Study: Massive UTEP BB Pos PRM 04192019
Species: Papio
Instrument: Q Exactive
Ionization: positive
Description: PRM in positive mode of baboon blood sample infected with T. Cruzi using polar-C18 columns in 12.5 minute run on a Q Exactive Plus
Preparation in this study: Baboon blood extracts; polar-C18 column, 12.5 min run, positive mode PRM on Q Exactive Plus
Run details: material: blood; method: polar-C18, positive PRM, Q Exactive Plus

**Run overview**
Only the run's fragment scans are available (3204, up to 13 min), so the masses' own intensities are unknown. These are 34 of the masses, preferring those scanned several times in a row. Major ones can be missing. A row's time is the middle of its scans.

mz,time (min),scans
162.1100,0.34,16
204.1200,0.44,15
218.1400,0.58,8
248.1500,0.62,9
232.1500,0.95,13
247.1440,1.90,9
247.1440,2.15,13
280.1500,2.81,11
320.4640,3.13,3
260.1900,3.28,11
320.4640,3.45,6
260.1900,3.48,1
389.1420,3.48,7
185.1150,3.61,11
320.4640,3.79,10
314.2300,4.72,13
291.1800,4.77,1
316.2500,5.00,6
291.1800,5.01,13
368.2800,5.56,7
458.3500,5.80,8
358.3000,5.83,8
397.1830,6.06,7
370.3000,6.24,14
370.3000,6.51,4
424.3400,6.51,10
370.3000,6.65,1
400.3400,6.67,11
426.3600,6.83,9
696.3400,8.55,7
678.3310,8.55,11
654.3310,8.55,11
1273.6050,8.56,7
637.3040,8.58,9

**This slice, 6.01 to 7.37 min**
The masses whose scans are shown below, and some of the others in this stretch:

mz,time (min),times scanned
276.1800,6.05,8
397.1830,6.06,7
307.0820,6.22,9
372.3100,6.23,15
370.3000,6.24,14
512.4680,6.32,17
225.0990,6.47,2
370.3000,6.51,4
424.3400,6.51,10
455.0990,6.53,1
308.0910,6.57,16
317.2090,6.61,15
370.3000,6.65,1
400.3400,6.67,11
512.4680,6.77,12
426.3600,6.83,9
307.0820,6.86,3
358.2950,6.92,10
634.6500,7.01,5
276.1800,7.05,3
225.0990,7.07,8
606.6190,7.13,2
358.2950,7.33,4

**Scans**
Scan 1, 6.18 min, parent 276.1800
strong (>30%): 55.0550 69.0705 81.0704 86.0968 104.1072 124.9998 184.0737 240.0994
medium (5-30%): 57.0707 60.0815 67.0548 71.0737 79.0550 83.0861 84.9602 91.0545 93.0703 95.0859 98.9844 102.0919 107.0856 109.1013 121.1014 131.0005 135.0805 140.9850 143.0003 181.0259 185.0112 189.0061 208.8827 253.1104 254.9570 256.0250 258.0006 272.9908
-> Low-mass fragments fit 121.1014 C9H13+, 109.1013 C8H13+, 104.1072 C5H14NO+, 95.0859 C7H11+, 93.0703 C7H9+, 91.0545 C7H7+, 86.0968 C5H12N+, 83.0861 C6H11+, 81.0704 C6H9+, 79.0550 C6H7+, 69.0705 C5H9+, 67.0548 C5H7+, 60.0815 C3H10N+, 57.0707 C4H9+, 55.0550 C4H7+. Possible markers: 104.1072 (choline).

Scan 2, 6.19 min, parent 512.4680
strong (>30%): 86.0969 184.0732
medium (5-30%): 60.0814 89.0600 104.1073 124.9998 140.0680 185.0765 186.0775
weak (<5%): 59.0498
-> Low-mass fragments fit 104.1073 C5H14NO+, 89.0600 C4H9O2+, 86.0969 C5H12N+, 60.0814 C3H10N+. Possible markers: 104.1073 (choline).

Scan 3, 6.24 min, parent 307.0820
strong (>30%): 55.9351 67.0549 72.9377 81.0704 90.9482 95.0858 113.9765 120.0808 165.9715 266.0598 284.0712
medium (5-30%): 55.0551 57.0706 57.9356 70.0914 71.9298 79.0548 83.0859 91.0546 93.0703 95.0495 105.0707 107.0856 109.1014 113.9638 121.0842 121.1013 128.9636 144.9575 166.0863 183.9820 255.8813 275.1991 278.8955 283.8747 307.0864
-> Best ion formula, uncertain: C16H11N4O3+. The call may need more than this one scan.

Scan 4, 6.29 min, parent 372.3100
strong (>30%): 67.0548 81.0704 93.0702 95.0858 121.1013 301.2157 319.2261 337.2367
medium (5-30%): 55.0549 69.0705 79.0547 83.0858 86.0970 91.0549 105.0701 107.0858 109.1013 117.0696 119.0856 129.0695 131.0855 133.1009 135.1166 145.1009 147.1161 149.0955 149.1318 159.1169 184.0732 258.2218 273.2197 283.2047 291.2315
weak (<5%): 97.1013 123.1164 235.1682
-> Best ion formula, uncertain: C21H42NO4+. A better scan would help confirm this. (p = 0.86).
Peaks: 55.0549 C4H7+ | 67.0548 C5H7+ | 69.0705 C5H9+ | 79.0547 C6H7+ | 81.0704 C6H9+ | 83.0858 C6H11+ | 86.0970 C5H12N+ | 91.0549 C7H7+ | 93.0702 C7H9+ | 95.0858 C7H11+ | 97.1013 C7H13+ | 105.0701 C8H9+ | 107.0858 C8H11+ | 109.1013 C8H13+ | 117.0696 C9H9+ | 119.0856 C9H11+ | 121.1013 C9H13+ | 123.1164 C9H15+ | 129.0695 C10H9+ | 131.0855 C10H11+ | 133.1009 C10H13+ | 135.1166 C10H15+ | 145.1009 C11H13+ | 147.1161 C11H15+ | 149.0955 C10H13O+ | 149.1318 C11H17+ | 159.1169 C12H15+ | 258.2218 C18H28N+ | 273.2197 C19H29O+ | 291.2315 C19H31O2+

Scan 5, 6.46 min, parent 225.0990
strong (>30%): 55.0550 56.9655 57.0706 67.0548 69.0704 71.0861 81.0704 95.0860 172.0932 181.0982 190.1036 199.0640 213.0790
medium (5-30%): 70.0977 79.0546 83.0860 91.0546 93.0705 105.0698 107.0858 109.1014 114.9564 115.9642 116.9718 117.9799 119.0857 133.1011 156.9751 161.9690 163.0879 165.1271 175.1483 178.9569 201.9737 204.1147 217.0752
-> Likely inorganic or metal-containing ion. A better scan would help confirm this. (p = 0.78)

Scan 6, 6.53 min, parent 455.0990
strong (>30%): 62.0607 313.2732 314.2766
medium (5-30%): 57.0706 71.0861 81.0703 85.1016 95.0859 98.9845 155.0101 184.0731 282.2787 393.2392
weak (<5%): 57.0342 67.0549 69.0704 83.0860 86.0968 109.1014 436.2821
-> Low-mass fragments fit 95.0859 C7H11+, 85.1016 C6H13+, 81.0703 C6H9+, 71.0861 C5H11+, 62.0607 C2H8NO+, 57.0706 C4H9+.

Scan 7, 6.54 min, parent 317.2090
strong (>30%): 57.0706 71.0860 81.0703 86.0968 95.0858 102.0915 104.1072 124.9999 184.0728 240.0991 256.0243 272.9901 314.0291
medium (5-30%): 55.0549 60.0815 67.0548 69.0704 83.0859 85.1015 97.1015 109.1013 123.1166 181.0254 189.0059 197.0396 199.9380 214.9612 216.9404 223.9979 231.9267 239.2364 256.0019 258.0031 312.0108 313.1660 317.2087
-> Low-mass fragments fit 109.1013 C8H13+, 104.1072 C5H14NO+, 97.1015 C7H13+, 95.0858 C7H11+, 86.0968 C5H12N+, 85.1015 C6H13+, 83.0859 C6H11+, 81.0703 C6H9+, 71.0860 C5H11+, 69.0704 C5H9+, 67.0548 C5H7+, 60.0815 C3H10N+, 57.0706 C4H9+, 55.0549 C4H7+. Possible markers: 104.1072 (choline).

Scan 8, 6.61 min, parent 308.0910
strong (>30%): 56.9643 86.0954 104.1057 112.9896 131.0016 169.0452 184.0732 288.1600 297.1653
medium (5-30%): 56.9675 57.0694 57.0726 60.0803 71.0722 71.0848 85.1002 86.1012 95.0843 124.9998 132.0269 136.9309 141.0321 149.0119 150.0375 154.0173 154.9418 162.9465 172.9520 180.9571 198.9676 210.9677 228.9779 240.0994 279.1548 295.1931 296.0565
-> Low-mass fragments fit 86.0954 C5H12N+, 85.1002 C6H13+, 71.0848 C5H11+, 60.0803 C3H10N+, 57.0694 C4H9+.

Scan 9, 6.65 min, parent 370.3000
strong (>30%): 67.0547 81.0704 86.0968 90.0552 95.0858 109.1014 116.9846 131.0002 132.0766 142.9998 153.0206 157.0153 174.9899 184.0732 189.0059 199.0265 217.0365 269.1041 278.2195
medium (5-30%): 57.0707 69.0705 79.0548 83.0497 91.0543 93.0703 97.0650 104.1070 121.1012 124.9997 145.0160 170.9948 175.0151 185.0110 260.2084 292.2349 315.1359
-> Low-mass fragments fit 109.1014 C8H13+, 104.1070 C5H14NO+, 95.0858 C7H11+, 93.0703 C7H9+, 91.0543 C7H7+, 90.0552 C3H8NO2+, 86.0968 C5H12N+, 81.0704 C6H9+, 79.0548 C6H7+, 69.0705 C5H9+, 67.0547 C5H7+, 57.0707 C4H9+. Possible markers: 91.0543 (benzyl or tropylium).

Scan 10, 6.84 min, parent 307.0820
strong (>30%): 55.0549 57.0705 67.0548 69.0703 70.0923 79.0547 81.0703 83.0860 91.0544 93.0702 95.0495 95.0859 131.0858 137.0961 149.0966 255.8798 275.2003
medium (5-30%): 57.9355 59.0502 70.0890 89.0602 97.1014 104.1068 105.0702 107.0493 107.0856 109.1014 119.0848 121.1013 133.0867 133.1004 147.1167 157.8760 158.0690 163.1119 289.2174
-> Low-mass fragments fit 131.0858 C10H11+, 121.1013 C9H13+, 109.1014 C8H13+, 107.0856 C8H11+, 105.0702 C8H9+, 104.1068 C5H14NO+, 97.1014 C7H13+, 95.0859 C7H11+, 93.0702 C7H9+, 91.0544 C7H7+, 89.0602 C4H9O2+, 83.0860 C6H11+, 81.0703 C6H9+, 79.0547 C6H7+, 69.0703 C5H9+, 67.0548 C5H7+, 59.0502 C3H7O+, 57.0705 C4H9+, 55.0549 C4H7+. Possible markers: 104.1068 (choline), 91.0544 (benzyl or tropylium), 89.0602 (polyethylene glycol unit).

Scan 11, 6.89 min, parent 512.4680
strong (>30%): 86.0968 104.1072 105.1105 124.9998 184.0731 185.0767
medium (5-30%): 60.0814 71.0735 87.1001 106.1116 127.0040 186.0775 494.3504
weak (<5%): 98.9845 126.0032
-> Low-mass fragments fit 104.1072 C5H14NO+, 86.0968 C5H12N+, 60.0814 C3H10N+. Possible markers: 104.1072 (choline).

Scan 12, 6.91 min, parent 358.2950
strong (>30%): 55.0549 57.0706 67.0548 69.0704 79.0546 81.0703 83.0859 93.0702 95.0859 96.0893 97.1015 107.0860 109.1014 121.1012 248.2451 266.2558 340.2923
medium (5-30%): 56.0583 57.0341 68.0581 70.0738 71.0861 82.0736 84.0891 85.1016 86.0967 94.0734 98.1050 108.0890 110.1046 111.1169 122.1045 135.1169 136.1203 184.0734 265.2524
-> Best ion formula, uncertain: C20H40NO4+. A better scan would help confirm this. (p = 0.75).
Peaks: 55.0549 C4H7+ | 57.0341 C3H5O+ | 57.0706 C4H9+ | 67.0548 C5H7+ | 69.0704 C5H9+ | 71.0861 C5H11+ | 79.0546 C6H7+ | 81.0703 C6H9+ | 83.0859 C6H11+ | 85.1016 C6H13+ | 86.0967 C5H12N+ | 93.0702 C7H9+ | 95.0859 C7H11+ | 97.1015 C7H13+ | 107.0860 C8H11+ | 109.1014 C8H13+ | 111.1169 C8H15+ | 121.1012 C9H13+ | 135.1169 C10H15+ | 265.2524 C18H33O+ (loss of C2H7NO3)

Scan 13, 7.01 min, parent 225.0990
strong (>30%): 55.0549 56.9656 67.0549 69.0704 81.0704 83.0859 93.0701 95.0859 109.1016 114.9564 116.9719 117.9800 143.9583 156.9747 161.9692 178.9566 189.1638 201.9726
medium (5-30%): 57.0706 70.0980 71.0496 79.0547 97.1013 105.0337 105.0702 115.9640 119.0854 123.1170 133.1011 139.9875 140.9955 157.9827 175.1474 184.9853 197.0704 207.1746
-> Likely inorganic or metal-containing ion. A better scan would help confirm this. (p = 0.78)

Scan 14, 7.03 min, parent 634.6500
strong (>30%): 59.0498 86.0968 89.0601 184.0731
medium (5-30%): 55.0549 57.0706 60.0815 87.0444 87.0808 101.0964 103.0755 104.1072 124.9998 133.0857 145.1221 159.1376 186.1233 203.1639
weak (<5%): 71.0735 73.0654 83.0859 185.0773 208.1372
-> Low-mass fragments fit 104.1072 C5H14NO+, 89.0601 C4H9O2+, 87.0444 C4H7O2+, 86.0968 C5H12N+, 60.0815 C3H10N+, 59.0498 C3H7O+, 57.0706 C4H9+, 55.0549 C4H7+. Possible markers: 89.0601 (polyethylene glycol unit).

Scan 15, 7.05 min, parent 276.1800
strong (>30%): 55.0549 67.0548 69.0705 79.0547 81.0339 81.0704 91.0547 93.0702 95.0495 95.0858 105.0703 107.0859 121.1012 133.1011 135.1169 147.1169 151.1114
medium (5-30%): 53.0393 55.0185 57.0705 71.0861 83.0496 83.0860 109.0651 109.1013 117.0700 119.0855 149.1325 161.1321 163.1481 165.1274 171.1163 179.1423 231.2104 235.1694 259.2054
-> Best ion formula, uncertain: C13H26NO5+. (p = 0.81).
Peaks: 53.0393 C4H5+ | 55.0185 C3H3O+ | 55.0549 C4H7+ | 57.0705 C4H9+ | 67.0548 C5H7+ | 69.0705 C5H9+ | 71.0861 C5H11+ | 79.0547 C6H7+ | 81.0339 C5H5O+ | 81.0704 C6H9+ | 83.0496 C5H7O+ | 83.0860 C6H11+ | 91.0547 C7H7+ | 93.0702 C7H9+ | 95.0495 C6H7O+ | 95.0858 C7H11+ | 105.0703 C8H9+ | 107.0859 C8H11+ | 109.0651 C7H9O+ | 109.1013 C8H13+ | 117.0700 C9H9+ | 119.0855 C9H11+ | 121.1012 C9H13+ | 133.1011 C10H13+ | 135.1169 C10H15+ | 147.1169 C11H15+ | 149.1325 C11H17+ | 151.1114 C10H15O+ | 161.1321 C12H17+ | 163.1481 C12H19+ | 165.1274 C11H17O+ | 179.1423 C12H19O+

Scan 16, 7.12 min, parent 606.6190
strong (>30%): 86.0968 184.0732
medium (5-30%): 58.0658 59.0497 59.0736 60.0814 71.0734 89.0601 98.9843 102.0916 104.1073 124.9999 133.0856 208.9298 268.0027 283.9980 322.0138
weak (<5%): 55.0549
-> Low-mass fragments fit 104.1073 C5H14NO+, 89.0601 C4H9O2+, 86.0968 C5H12N+, 60.0814 C3H10N+, 59.0497 C3H7O+, 58.0658 C3H8N+. Possible markers: 104.1073 (choline), 89.0601 (polyethylene glycol unit).

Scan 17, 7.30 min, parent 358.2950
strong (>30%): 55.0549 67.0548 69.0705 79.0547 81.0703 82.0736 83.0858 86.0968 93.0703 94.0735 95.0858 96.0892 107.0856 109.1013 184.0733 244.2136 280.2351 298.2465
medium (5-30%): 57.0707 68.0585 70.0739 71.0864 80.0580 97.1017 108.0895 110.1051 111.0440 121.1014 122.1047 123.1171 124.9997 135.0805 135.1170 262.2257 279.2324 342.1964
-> Low-mass fragments fit 135.1170 C10H15+, 123.1171 C9H15+, 121.1014 C9H13+, 109.1013 C8H13+, 107.0856 C8H11+, 97.1017 C7H13+, 95.0858 C7H11+, 93.0703 C7H9+, 86.0968 C5H12N+, 83.0858 C6H11+, 81.0703 C6H9+, 79.0547 C6H7+, 71.0864 C5H11+, 69.0705 C5H9+, 67.0548 C5H7+, 57.0707 C4H9+, 55.0549 C4H7+.

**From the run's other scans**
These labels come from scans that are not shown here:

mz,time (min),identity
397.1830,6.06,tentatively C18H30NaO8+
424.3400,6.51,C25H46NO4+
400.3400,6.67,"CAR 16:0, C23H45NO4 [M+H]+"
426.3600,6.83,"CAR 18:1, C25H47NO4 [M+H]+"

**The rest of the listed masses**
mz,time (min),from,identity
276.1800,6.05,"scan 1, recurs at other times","unknown (perhaps background, or a peak's tail)"
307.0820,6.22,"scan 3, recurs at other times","tentatively C16H11N4O3+ (perhaps background, or a peak's tail)"
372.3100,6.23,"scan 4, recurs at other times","tentatively C21H42NO4+ (perhaps background, or a peak's tail)"
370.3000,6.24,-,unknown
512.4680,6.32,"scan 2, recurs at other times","unknown (perhaps background, or a peak's tail)"
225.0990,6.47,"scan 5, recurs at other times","probably an inorganic or metal-containing ion (perhaps background, or a peak's tail)"
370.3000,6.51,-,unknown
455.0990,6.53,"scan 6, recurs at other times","unknown (perhaps background, or a peak's tail)"
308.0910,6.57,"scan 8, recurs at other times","unknown (perhaps background, or a peak's tail)"
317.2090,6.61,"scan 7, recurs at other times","unknown (perhaps background, or a peak's tail)"
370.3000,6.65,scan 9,unknown
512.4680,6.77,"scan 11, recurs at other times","unknown (perhaps background, or a peak's tail)"
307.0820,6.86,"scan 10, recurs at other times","unknown (perhaps background, or a peak's tail)"
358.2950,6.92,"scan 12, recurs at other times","tentatively C20H40NO4+ (perhaps background, or a peak's tail)"
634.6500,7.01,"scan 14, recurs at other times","unknown (perhaps background, or a peak's tail)"
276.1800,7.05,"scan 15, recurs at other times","tentatively C13H26NO5+ (perhaps background, or a peak's tail)"
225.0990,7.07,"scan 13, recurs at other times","probably an inorganic or metal-containing ion (perhaps background, or a peak's tail)"
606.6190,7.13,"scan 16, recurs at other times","unknown (perhaps background, or a peak's tail)"
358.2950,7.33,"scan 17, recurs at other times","unknown (perhaps background, or a peak's tail)"